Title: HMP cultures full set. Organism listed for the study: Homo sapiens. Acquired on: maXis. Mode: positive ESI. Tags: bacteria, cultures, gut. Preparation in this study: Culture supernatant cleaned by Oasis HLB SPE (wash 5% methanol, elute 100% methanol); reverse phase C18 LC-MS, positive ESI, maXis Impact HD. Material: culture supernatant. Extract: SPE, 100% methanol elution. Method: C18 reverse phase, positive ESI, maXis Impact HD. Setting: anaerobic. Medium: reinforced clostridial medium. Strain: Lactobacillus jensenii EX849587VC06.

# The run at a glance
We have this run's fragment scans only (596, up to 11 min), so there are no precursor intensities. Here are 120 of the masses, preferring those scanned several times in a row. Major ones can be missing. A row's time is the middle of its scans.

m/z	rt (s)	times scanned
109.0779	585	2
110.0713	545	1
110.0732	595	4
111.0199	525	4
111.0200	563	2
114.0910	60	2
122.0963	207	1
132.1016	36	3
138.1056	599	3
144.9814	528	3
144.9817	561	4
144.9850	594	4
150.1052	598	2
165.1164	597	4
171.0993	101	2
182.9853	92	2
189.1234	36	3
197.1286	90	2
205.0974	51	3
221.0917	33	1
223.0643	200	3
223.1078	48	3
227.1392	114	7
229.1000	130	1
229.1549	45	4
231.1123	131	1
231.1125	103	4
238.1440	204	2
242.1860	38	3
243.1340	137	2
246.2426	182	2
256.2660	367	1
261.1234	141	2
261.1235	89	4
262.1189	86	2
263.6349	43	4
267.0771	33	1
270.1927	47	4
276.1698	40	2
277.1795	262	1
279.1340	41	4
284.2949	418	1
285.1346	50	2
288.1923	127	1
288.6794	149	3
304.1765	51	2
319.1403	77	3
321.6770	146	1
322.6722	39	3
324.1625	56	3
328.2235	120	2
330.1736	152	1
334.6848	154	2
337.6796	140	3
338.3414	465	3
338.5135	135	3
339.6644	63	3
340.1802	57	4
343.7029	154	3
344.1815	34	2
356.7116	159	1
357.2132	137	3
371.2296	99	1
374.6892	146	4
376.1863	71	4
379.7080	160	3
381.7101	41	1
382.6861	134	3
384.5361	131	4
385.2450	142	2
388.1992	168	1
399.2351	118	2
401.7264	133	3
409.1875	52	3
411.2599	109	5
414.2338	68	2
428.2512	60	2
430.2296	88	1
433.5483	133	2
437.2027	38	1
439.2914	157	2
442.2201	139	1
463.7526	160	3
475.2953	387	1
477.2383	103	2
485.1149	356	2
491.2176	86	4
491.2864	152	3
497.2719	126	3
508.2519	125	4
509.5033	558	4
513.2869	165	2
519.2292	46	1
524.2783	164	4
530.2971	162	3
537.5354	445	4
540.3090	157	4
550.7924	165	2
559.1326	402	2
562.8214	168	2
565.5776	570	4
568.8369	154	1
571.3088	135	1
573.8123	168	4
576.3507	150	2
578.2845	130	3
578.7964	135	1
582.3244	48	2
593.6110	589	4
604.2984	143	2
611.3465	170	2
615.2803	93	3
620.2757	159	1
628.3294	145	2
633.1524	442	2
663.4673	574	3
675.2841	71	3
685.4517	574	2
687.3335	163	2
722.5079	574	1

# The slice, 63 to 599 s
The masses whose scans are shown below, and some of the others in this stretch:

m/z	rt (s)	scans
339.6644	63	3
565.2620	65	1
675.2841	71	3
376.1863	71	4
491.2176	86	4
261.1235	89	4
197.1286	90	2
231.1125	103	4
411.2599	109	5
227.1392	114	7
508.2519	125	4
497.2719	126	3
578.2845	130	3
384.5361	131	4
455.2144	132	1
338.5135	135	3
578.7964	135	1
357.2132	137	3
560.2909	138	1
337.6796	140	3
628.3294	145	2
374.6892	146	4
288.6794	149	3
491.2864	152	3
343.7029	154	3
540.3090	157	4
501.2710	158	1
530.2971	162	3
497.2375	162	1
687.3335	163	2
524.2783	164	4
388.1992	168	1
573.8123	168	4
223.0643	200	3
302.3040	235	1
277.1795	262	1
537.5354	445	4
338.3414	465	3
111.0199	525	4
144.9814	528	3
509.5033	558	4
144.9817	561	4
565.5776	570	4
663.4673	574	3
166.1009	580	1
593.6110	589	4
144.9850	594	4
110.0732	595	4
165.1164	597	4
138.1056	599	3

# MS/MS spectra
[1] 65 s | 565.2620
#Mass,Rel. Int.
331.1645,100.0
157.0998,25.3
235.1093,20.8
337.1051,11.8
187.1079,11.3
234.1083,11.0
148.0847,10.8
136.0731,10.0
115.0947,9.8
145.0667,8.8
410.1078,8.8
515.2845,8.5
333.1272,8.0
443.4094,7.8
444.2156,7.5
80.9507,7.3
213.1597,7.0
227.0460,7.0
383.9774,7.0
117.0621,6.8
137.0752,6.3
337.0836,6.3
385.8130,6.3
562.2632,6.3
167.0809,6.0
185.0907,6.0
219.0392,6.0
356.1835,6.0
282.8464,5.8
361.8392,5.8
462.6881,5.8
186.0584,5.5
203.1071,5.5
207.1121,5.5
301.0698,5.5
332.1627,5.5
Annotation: Ion C25H37N6O9+, likely [M+H]+ of C25H36N6O9; structure open. A better scan would help confirm this.
Structure candidates for C25H36N6O9 [M+H]+, most likely first: 0.09 CC(N)C(=O)NC(Cc1ccc(O)cc1)C(=O)N1CCCC1C(=O)NC(CO)C(=O)NCC(=O)NC(C)C(=O)O (in silico) | 0.03 CC(NC(=O)CNC(=O)C(CO)NC(=O)C1CCCN1C(=O)C(C)NC(=O)C(N)Cc1ccc(O)cc1)C(=O)O (in silico) | 0.88 none of these
Peaks: 157.0998 C12H13+ | 167.0809 C8H11N2O2+ | 185.0907 C8H13N2O3+ | 187.1079 C8H15N2O3+ | 203.1071 C13H15O2+ | 207.1121 C11H15N2O2+ | 213.1597 C11H21N2O2+ | 227.0460 C12H7N2O3+ | 234.1083 C8H16N3O5+ | 331.1645 C18H23N2O4+ | 332.1627 C22H22NO2+

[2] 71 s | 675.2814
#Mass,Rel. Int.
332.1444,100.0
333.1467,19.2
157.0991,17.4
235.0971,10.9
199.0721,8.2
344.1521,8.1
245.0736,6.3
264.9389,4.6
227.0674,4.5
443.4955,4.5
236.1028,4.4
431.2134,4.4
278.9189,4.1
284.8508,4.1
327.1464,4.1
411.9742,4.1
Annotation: Ion C27H43N6O14+, likely [M+H]+ of C27H42N6O14; structure open. A better scan would help confirm this.
Structure candidates for C27H42N6O14 [M+H]+, most likely first: 0.09 CC(C)C(NC(=O)C(CC(=O)O)NC(=O)C(N)CCC(=O)O)C(=O)N1CCCC1C(=O)NC(CO)C(=O)NC(CCC(=O)O)C(=O)O (in silico) | 0.03 CC(C)C(NC(=O)C(CCC(=O)O)NC(=O)C(N)CC(=O)O)C(=O)N1CCCC1C(=O)NC(CO)C(=O)NC(CCC(=O)O)C(=O)O (in silico) | 0.88 none of these
Peaks: 227.0674 C10H7N6O+

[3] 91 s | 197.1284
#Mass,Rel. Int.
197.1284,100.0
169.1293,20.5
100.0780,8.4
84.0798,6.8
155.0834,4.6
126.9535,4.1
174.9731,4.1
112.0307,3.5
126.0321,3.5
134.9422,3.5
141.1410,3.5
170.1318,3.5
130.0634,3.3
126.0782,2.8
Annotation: Best ion formula, uncertain: C10H17N2O2+.

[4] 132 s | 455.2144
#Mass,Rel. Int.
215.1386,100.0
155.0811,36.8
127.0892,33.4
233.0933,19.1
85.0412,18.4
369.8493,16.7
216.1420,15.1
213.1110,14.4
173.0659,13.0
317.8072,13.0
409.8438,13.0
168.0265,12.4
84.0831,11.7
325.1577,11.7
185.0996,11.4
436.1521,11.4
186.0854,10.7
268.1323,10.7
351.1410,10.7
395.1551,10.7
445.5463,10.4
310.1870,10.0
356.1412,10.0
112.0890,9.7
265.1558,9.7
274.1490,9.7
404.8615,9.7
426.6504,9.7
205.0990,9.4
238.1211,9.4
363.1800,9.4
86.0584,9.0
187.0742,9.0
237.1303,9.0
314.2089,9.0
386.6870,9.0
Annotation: Best ion formula, uncertain: C20H31N4O8+. A better scan would help confirm this.
Peaks: 155.0811 C7H11N2O2+ | 173.0659 C5H9N4O3+ | 186.0854 C7H12N3O3+ | 187.0742 C12H11O2+ | 205.0990 C16H13+ | 213.1110 C11H17O4+ | 215.1386 C10H19N2O3+ | 233.0933 C15H11N3+• | 238.1211 C16H16NO+ | 268.1323 C17H18NO2+ | 325.1577 C12H25N2O8+ | 351.1410 C18H23O7+ | 395.1551 C17H23N4O7+ loss of C3H8O

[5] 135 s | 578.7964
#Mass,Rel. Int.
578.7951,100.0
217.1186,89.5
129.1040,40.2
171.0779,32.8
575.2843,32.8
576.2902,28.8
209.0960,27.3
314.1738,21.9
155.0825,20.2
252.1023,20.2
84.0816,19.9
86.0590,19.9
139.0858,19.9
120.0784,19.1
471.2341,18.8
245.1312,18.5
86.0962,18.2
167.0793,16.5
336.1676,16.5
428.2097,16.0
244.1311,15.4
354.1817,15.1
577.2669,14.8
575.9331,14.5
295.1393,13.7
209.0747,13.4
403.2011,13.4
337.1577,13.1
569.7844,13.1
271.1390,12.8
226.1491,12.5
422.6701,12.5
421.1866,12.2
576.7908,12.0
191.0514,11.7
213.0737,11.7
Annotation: Fragments with one fitting formula: 86.0962 C5H12N+, 86.0590 C4H8NO+, 84.0816 C5H10N+. Possible markers: 86.0962 (leucine or isoleucine immonium), 84.0816 (lysine or pipecolate immonium). No formula scored well. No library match.

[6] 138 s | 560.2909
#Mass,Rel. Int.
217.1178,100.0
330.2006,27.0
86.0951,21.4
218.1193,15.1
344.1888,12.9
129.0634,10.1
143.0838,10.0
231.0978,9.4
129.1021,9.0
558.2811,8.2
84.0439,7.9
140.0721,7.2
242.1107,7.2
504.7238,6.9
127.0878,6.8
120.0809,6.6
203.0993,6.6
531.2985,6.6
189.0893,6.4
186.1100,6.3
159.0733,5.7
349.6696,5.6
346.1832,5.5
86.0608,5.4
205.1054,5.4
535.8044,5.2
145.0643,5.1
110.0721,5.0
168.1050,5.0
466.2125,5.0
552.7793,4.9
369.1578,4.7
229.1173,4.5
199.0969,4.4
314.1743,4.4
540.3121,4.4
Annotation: Ion C24H42N5O10+, likely [M+H]+ of C24H41N5O10; structure open. A better scan would help confirm this.
Structure candidates for C24H41N5O10 [M+H]+, most likely first: 0.11 CCC(C)C(NC(=O)C(CCC(=O)O)NC(=O)C(N)C(C)O)C(=O)N1CCCC1C(=O)NC(C(=O)O)C(C)O (in silico) | 0.07 CC(C)CC(NC(=O)C(CCC(=O)O)NC(=O)C(N)C(C)O)C(=O)N1CCCC1C(=O)NC(C(=O)O)C(C)O (in silico) | 0.82 none of these
Peaks: 84.0439 C4H6NO+ | 86.0608 C4H8NO+ | 86.0951 C5H12N+ | 120.0809 C8H10N+ | 129.1021 C6H13N2O+ | 145.0643 C10H9O+ | 205.1054 C9H17O5+ | 217.1178 C9H17N2O4+ | 229.1173 C10H17N2O4+ | 231.0978 C9H15N2O5+ | 330.2006 C15H28N3O5+ | 344.1888 C13H30NO9+ | 369.1578 C12H25N4O9+ | 466.2125 C17H32N5O10+ loss of C7H10

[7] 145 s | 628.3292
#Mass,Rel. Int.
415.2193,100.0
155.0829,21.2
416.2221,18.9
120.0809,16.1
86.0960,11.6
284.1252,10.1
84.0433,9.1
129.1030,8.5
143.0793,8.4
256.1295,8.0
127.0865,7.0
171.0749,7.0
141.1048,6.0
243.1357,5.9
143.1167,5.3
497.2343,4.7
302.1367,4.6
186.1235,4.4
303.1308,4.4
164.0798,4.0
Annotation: Ion C27H46N7O10+, likely [M+H]+ of C27H45N7O10; structure open. A better scan would help confirm this.
Peaks: 84.0433 C4H6NO+ | 86.0960 C5H12N+ | 120.0809 C8H10N+ | 127.0865 C6H11N2O+ | 129.1030 C6H13N2O+ | 143.1167 C7H15N2O+ | 186.1235 C8H16N3O2+

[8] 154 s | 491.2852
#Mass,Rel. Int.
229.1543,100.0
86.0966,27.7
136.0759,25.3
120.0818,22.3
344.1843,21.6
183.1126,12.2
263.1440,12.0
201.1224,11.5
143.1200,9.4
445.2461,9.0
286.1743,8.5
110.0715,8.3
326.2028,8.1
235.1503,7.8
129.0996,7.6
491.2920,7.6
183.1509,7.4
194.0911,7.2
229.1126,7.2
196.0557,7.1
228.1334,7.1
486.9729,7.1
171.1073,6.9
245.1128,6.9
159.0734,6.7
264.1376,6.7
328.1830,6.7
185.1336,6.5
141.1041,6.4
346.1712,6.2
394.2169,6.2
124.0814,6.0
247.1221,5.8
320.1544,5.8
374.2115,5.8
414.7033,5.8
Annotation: Best ion formula, uncertain: C25H39N4O6+.
Structure candidates for C25H38N4O6 [M+H]+, most likely first: 0.25 tyrosyl-l-valyl-l-prolyl-l-leucine, CC(C)CC(NC(=O)C1CCCN1C(=O)C(NC(=O)C(N)Cc1ccc(O)cc1)C(C)C)C(=O)O | 0.75 none of these
Peaks: 86.0966 C5H12N+ | 110.0715 C5H8N3+ | 136.0759 C8H10NO+ | 183.1126 C9H15N2O2+ | 194.0911 C9H12N3O2+ | 196.0557 C4H10N3O6+ | 201.1224 C9H17N2O3+ | 228.1334 C10H18N3O3+ | 229.1126 C5H17N4O6+ | 229.1543 C11H21N2O3+ | 245.1128 C10H17N2O5+ | 247.1221 C17H15N2+ | 263.1440 C19H19O+ | 264.1376 C18H18NO+ | 286.1743 C13H24N3O4+ | 344.1843 C20H26NO4+ | 445.2461 C23H33N4O5+ loss of C2H6O

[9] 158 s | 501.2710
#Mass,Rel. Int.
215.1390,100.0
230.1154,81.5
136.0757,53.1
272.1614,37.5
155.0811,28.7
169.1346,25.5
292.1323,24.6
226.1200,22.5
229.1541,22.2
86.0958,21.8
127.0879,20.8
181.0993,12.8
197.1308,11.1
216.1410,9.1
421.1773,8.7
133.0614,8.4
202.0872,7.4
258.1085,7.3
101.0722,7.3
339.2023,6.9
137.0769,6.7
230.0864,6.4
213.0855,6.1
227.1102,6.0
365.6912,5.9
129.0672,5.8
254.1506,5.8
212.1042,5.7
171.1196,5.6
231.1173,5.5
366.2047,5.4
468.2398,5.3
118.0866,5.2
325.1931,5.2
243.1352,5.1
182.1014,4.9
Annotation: Fragments with one fitting formula: 118.0866 C5H12NO2+, 86.0958 C5H12N+. Possible markers: 86.0958 (leucine or isoleucine immonium). No formula scored well. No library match.

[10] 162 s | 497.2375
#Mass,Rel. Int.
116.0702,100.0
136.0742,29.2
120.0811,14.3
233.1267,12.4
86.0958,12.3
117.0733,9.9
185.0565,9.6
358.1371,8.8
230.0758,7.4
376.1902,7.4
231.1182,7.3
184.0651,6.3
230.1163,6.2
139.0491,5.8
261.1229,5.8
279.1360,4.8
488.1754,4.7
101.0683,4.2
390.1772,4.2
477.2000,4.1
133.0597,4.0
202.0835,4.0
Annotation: Best ion formula, uncertain: C24H34N4NaO6+. This ion alone may not settle the call.
Peaks: 86.0958 C5H12N+ | 116.0702 C5H10NO2+ | 120.0811 C8H10N+ | 133.0597 C4H9N2O3+ | 139.0491 C6H7N2O2+ | 202.0835 C10H13NNaO2+ | 230.1163 C14H16NO2+

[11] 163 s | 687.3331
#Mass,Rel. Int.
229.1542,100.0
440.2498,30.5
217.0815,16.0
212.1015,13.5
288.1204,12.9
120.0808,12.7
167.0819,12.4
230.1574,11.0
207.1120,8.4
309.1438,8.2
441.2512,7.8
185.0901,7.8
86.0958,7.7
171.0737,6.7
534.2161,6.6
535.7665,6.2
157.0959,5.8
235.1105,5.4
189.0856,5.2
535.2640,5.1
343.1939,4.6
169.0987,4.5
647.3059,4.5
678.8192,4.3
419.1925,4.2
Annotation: Fragments with one fitting formula: 120.0808 C8H10N+, 86.0958 C5H12N+. No formula scored well. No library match.

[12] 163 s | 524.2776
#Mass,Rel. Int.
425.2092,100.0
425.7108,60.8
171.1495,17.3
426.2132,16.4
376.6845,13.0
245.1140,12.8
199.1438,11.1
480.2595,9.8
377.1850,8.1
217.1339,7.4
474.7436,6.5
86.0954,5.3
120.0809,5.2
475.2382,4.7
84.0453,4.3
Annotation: Fragments with one fitting formula: 171.1495 C9H19N2O+, 120.0809 C8H10N+, 86.0954 C5H12N+. No formula scored well. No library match.

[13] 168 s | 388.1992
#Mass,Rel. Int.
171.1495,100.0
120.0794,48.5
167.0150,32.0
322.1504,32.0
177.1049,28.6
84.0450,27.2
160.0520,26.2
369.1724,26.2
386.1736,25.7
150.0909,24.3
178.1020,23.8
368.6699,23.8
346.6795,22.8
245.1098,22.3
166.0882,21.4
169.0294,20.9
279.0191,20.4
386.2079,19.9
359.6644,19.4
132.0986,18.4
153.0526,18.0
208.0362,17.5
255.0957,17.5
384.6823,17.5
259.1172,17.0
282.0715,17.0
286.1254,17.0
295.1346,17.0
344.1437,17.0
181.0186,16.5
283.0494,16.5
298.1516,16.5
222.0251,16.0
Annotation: Fragments with one fitting formula: 171.1495 C9H19N2O+, 84.0450 C4H6NO+. Possible markers: 84.0450 (glutamate or glutamine fragment). No formula scored well. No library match.

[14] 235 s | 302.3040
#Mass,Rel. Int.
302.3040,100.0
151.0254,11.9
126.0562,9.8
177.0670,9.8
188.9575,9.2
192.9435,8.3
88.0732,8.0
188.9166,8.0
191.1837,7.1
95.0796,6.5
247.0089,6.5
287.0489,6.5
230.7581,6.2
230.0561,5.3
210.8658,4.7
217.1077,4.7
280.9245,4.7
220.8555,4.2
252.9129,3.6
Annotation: Best ion formula, uncertain: C18H40NO2+. A better scan would help confirm this.

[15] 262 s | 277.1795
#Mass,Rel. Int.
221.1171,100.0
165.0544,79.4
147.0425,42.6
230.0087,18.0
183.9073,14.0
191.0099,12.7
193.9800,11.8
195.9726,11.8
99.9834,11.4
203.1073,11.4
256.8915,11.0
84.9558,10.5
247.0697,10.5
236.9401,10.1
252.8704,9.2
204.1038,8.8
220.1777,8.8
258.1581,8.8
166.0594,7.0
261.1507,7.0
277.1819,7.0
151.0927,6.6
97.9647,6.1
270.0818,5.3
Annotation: Ion C17H25O3+, likely [M+H]+ of C17H24O3; structure open.
Peaks: 147.0425 C9H7O2+ | 165.0544 C9H9O3+ | 203.1073 C13H15O2+ loss of C4H10O | 221.1171 C13H17O3+ loss of C4H8 | 277.1819 precursor

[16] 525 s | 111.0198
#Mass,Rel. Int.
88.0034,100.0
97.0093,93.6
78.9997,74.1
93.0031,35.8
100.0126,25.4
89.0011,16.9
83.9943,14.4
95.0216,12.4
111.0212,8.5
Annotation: Best ion formula, uncertain: C2H8O3P+. A better scan would help confirm this. Much of the strong signal is not assigned to this ion.

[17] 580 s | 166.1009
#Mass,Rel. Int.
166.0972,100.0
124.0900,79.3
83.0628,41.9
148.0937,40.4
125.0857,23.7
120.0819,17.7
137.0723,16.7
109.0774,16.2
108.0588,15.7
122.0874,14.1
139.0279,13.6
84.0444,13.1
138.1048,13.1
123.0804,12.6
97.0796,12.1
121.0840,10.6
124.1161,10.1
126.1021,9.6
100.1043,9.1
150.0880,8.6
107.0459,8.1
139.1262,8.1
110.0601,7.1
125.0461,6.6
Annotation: Losses from the precursor: CO to 138.1048, C2H2O to 124.0900. No formula scored well. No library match.

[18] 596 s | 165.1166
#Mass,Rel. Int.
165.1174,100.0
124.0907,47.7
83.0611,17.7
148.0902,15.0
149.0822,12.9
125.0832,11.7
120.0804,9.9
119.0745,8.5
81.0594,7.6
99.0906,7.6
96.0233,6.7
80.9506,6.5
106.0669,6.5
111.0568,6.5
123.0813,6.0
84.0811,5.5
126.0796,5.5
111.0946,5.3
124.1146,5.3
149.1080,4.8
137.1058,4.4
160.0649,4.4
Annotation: Losses from the precursor: NH3 to 148.0902, C2H6O to 119.0745. Fragments with one fitting formula: 123.0813 C8H11O+. No formula scored well. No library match.

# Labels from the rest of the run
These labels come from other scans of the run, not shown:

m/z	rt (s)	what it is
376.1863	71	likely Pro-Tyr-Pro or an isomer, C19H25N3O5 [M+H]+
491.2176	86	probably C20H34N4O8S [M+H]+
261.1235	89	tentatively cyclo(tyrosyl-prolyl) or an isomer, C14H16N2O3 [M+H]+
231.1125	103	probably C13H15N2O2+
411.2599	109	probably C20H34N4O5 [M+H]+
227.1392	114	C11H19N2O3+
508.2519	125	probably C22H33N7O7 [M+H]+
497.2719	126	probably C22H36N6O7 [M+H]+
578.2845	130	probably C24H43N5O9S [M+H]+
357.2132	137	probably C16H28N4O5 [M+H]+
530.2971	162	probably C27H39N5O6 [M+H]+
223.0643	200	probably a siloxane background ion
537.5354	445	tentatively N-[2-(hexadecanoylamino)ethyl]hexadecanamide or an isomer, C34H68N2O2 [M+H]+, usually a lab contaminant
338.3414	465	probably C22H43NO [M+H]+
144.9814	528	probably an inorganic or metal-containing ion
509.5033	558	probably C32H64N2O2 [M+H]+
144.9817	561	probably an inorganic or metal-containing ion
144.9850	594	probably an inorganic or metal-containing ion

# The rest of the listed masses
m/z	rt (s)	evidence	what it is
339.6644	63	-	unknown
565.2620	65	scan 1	probably C25H36N6O9 [M+H]+
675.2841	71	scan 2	probably C27H42N6O14 [M+H]+
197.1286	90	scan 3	tentatively C10H17N2O2+
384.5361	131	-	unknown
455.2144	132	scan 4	tentatively C20H31N4O8+
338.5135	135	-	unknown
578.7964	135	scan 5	unknown
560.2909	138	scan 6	probably C24H41N5O10 [M+H]+
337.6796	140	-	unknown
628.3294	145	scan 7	probably C27H45N7O10 [M+H]+
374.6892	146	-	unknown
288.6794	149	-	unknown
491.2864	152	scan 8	tentatively C25H39N4O6+
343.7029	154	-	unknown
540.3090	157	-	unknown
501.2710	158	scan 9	unknown
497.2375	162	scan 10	tentatively C24H34N4NaO6+
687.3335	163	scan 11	unknown
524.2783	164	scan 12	unknown
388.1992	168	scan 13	unknown
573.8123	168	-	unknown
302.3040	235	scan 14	tentatively C18H40NO2+
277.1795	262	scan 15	probably C17H24O3 [M+H]+
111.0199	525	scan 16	tentatively C2H8O3P+ (the spectrum may be mixed)
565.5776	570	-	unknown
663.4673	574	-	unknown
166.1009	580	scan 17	unknown
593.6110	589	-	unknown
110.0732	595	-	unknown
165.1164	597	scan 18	unknown
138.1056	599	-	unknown